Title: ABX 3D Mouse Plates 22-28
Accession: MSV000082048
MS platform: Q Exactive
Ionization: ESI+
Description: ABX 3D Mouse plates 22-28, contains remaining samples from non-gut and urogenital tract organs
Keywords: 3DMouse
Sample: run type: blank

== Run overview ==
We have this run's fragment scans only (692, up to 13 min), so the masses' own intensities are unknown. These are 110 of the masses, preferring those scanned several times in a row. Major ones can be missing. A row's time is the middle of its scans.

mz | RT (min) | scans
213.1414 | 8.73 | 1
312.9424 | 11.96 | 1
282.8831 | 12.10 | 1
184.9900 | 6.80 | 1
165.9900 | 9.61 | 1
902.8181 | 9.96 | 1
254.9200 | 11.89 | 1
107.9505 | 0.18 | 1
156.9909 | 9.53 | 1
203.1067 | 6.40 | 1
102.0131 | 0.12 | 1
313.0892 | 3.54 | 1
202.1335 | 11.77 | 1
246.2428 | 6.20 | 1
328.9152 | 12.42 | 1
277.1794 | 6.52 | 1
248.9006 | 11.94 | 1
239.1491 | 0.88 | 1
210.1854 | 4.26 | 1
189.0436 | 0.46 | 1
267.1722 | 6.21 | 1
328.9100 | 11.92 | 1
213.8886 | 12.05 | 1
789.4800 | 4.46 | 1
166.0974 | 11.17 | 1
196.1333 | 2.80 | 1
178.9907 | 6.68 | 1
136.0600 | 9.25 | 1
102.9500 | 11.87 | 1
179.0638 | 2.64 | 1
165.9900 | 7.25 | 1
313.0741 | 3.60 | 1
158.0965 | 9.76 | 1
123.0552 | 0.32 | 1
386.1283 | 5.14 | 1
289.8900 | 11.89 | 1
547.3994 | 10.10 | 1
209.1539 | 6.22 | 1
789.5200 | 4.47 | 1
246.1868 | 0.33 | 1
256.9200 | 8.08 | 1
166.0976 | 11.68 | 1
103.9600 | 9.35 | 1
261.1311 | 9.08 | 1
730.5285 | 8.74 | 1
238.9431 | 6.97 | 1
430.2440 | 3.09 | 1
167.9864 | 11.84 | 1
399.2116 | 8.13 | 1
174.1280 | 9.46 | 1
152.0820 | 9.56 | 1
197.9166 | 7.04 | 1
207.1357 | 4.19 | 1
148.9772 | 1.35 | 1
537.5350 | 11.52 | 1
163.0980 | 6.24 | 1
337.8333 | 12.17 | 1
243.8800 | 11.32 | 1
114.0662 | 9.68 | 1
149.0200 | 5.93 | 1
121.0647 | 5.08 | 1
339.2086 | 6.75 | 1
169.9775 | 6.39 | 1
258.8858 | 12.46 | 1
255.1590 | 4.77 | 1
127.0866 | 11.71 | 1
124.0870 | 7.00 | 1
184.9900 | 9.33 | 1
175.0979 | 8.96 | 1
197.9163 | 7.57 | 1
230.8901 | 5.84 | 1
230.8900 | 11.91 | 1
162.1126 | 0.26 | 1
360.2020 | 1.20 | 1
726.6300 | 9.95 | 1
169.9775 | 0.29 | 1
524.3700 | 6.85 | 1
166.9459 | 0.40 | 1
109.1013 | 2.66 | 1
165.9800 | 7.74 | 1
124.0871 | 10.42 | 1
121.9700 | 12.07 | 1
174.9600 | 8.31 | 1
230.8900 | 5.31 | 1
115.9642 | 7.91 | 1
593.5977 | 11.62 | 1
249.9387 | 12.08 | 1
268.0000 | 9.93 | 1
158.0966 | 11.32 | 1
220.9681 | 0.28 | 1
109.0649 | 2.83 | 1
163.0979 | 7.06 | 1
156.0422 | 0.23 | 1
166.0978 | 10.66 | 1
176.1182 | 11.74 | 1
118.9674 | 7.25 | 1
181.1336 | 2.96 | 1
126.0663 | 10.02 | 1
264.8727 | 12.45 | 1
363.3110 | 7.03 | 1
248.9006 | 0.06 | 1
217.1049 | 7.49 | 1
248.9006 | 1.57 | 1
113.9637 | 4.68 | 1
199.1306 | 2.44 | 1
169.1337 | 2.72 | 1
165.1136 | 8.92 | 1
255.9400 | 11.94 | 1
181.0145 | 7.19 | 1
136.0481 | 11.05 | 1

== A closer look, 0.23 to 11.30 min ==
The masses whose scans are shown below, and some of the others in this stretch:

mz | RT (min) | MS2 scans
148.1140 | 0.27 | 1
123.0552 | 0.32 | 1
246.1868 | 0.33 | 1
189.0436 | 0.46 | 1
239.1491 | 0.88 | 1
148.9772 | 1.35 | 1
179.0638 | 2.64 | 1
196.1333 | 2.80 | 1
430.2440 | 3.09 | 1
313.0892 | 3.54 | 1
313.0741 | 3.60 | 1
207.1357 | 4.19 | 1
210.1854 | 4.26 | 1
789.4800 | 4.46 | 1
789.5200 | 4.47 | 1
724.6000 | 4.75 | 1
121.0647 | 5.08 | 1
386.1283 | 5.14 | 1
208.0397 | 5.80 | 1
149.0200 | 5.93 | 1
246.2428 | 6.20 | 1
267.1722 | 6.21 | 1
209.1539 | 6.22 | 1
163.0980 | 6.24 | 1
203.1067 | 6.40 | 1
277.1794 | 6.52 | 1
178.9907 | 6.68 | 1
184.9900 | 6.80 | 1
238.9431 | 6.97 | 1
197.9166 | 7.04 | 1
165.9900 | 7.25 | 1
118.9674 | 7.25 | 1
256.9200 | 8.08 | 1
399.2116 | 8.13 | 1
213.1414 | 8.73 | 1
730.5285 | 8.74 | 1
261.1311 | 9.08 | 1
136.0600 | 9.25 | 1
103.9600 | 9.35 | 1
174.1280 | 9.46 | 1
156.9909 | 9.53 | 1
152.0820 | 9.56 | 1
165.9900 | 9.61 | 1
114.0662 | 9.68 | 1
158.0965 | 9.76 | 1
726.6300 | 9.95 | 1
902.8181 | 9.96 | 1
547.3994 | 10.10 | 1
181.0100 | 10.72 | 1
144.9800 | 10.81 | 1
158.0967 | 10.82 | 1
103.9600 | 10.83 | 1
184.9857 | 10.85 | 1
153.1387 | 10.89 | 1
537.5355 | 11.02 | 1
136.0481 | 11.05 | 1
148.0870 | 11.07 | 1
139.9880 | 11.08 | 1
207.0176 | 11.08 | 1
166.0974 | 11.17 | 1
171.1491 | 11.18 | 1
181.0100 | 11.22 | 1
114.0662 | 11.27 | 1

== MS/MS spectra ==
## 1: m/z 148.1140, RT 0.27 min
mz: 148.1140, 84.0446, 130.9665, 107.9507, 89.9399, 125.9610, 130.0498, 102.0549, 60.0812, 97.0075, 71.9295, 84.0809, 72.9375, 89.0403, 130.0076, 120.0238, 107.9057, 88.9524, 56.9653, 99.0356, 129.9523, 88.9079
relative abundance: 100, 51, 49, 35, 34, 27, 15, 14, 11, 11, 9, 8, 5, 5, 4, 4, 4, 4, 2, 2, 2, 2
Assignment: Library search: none. No formula scored well.

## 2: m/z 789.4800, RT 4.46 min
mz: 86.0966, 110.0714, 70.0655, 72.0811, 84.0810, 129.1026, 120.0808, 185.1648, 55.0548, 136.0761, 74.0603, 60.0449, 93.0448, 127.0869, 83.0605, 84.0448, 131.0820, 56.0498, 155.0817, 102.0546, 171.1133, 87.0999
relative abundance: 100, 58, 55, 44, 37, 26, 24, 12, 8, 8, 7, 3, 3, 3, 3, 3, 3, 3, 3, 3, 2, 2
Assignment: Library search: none. No formula scored well.

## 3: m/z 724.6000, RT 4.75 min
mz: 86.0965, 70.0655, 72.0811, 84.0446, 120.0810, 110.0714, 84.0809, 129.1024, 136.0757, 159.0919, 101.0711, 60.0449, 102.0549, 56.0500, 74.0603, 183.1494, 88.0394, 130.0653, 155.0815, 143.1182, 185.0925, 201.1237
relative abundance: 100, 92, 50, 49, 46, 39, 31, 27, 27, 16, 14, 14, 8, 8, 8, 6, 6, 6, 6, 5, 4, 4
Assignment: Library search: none. No formula scored well.

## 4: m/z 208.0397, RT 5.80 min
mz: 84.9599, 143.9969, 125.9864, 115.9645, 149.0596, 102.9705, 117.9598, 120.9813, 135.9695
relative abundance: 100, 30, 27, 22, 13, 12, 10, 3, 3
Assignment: Probably not a sample metabolite as such: calcium adduct ion, CaC7H10N3O2+.

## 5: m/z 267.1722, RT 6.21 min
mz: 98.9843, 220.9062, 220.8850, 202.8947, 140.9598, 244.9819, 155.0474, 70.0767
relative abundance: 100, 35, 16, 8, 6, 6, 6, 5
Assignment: Assigned product ions: 155.0474 C4H12O4P+, 98.9843 H4O4P+. [M+H]+ of C12H27O4P; a weak lead is Tributyl phosphate, CCCCOP(=O)(OCCCC)OCCCC or something close to it. Likely class: Organic phosphoric acids and derivatives.
Structure candidates for C12H27O4P [M+H]+, most likely first: 0.48 Tributyl phosphate, CCCCOP(=O)(OCCCC)OCCCC; 0.04 Triisobutyl phosphate, CC(C)COP(=O)(OCC(C)C)OCC(C)C; 0.48 other

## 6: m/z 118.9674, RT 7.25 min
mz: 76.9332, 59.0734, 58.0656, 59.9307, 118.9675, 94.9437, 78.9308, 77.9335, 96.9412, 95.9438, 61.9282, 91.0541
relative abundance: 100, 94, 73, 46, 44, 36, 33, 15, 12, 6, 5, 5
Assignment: Likely inorganic or metal-containing ion.

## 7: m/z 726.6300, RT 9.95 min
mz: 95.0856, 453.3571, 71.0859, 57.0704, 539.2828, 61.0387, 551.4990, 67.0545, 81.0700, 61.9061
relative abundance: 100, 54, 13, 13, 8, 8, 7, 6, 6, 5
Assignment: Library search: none. No formula scored well.

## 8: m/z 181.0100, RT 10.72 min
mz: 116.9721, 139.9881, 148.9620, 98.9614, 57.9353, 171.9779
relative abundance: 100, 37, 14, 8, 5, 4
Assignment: Likely inorganic or metal-containing ion.

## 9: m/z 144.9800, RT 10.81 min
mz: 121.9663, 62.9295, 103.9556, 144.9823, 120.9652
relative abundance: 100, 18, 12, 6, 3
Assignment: Likely inorganic or metal-containing ion. This scan alone may not settle the call.

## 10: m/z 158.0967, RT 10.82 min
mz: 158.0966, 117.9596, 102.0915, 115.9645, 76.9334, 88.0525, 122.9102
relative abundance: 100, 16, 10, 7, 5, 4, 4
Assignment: Likely inorganic or metal-containing ion. This scan alone may not settle the call.

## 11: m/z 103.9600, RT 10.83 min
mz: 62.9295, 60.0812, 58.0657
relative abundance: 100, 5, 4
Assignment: Likely inorganic or metal-containing ion. This scan alone may not settle the call.

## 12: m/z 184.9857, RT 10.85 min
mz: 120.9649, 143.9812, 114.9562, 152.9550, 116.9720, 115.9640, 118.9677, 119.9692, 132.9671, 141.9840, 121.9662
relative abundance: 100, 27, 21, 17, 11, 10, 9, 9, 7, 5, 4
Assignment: Likely inorganic or metal-containing ion.

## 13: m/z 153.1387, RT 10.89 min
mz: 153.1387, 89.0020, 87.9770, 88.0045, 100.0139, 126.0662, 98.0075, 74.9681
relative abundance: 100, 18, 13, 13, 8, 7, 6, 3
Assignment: Best ion formula, uncertain: C9H17N2+. This scan alone may not settle the call.

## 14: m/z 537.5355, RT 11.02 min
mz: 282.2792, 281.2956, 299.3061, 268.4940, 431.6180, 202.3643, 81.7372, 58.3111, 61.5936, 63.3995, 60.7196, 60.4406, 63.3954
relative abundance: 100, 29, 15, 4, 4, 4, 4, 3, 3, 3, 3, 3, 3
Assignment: Fragment formulas: 299.3061 C18H39N2O+, 282.2792 C18H36NO+, 281.2956 C18H37N2+. Likely N-[2-(hexadecanoylamino)ethyl]hexadecanamide, CCCCCCCCCCCCCCCC(=O)NCCNC(=O)CCCCCCCCCCCCCCC or a close isomer (C34H68N2O2, [M+H]+). Likely class: Fatty Acyls.

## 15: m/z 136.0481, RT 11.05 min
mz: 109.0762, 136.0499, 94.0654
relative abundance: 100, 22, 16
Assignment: Best ion formula, uncertain: C4H7N3NaO+. Another ion of the same compound would help confirm this.

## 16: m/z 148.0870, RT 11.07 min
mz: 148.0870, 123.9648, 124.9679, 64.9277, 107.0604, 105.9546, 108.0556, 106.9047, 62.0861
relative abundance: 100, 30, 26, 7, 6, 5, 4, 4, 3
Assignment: Best ion formula, uncertain: C8H10N3+.

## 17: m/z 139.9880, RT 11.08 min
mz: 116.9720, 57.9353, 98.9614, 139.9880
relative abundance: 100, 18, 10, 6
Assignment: Likely inorganic or metal-containing ion.

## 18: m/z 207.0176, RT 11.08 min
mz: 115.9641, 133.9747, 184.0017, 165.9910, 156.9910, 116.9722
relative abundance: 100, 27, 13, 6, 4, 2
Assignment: Likely inorganic or metal-containing ion. This scan alone may not settle the call.

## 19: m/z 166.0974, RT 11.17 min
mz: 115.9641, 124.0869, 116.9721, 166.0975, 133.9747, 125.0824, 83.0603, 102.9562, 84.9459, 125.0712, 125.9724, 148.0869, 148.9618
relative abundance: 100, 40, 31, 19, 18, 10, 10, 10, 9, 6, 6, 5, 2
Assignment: Composition C8H12N3O+; not identified further. This scan alone may not settle the call. Much of the strong signal is not assigned to this ion.

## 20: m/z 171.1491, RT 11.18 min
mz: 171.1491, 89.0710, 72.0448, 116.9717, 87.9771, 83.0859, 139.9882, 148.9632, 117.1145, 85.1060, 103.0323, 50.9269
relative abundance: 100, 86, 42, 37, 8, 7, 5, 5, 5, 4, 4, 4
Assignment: Assigned ions: 89.0710 C3H9N2O+, 83.0859 C6H11+, 72.0448 C3H6NO+. [M+H]+ of C9H18N2O; best candidate, uncertain: 3-Cyclohexyl-1,1-dimethylurea, CN(C)C(=O)NC1CCCCC1.
Structure candidates for C9H18N2O [M+H]+, most likely first: 0.56 3-Cyclohexyl-1,1-dimethylurea, CN(C)C(=O)NC1CCCCC1; 0.44 other

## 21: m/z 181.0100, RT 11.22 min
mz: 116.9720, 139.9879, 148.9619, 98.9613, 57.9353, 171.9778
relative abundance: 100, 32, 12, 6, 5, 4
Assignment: Likely inorganic or metal-containing ion.

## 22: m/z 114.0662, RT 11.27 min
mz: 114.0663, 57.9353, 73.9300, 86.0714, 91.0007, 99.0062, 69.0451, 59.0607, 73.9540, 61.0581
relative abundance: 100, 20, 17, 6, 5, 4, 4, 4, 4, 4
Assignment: Assigned product ions: 86.0714 C3H8N3+, 69.0451 C3H5N2+. Best ion formula, uncertain: C4H8N3O+.

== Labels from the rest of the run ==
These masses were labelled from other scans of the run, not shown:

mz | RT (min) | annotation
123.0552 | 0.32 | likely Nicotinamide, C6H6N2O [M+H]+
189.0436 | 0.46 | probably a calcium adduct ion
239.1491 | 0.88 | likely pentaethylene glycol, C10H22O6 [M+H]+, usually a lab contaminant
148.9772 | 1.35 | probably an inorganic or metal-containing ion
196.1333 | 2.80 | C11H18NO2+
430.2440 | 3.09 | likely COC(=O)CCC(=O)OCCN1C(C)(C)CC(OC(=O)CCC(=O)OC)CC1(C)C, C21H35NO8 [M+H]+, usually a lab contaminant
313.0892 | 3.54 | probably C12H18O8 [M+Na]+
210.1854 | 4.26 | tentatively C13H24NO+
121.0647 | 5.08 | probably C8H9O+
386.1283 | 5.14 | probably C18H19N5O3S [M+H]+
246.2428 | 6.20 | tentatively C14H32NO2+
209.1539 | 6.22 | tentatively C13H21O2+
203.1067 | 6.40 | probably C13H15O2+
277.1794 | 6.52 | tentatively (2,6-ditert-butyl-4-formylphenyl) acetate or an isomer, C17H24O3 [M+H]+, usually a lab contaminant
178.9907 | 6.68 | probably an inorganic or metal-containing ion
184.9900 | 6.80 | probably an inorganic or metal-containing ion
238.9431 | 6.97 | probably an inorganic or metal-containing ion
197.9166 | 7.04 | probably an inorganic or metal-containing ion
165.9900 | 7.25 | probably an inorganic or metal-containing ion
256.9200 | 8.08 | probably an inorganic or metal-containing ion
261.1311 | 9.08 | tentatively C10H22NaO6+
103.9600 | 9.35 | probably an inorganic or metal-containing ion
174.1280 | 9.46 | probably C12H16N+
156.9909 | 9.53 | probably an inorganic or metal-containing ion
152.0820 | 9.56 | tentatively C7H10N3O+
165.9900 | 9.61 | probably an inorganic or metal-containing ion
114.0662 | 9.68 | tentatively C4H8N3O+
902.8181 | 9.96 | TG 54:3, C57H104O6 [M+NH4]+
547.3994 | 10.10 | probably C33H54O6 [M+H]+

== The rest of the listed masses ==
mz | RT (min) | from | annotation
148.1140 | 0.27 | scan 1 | unknown
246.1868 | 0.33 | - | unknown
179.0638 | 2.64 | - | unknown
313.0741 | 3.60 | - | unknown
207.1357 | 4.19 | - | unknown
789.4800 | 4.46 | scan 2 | unknown
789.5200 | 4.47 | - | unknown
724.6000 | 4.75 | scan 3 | unknown
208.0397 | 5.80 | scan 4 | probably a calcium adduct ion
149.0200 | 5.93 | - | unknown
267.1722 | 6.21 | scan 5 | tentatively Tributyl phosphate or an isomer, C12H27O4P [M+H]+, usually a lab contaminant
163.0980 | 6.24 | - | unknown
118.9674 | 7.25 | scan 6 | probably an inorganic or metal-containing ion
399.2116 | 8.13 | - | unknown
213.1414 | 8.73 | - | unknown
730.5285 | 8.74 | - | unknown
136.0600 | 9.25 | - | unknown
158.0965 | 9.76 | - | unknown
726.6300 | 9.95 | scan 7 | unknown
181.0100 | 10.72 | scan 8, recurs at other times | probably an inorganic or metal-containing ion (perhaps background, or a peak's tail)
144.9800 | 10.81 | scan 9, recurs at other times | probably an inorganic or metal-containing ion (perhaps background, or a peak's tail)
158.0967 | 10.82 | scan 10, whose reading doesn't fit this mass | unknown
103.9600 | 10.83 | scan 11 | probably an inorganic or metal-containing ion
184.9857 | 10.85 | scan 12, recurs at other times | probably an inorganic or metal-containing ion (perhaps background, or a peak's tail)
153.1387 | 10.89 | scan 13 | tentatively C9H17N2+
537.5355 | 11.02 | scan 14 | likely N-[2-(hexadecanoylamino)ethyl]hexadecanamide or an isomer, C34H68N2O2 [M+H]+, usually a lab contaminant
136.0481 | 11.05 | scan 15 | tentatively C4H7N3NaO+
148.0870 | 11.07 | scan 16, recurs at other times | tentatively C8H10N3+ (perhaps background, or a peak's tail)
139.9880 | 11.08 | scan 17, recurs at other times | probably an inorganic or metal-containing ion (perhaps background, or a peak's tail)
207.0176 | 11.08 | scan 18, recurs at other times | probably an inorganic or metal-containing ion (perhaps background, or a peak's tail)
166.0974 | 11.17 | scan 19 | probably C8H12N3O+ (the spectrum may be mixed)
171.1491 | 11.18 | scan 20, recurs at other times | tentatively 3-Cyclohexyl-1,1-dimethylurea, C9H18N2O [M+H]+ (perhaps background, or a peak's tail)
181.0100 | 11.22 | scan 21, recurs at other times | probably an inorganic or metal-containing ion (perhaps background, or a peak's tail)
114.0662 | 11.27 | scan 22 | tentatively C4H8N3O+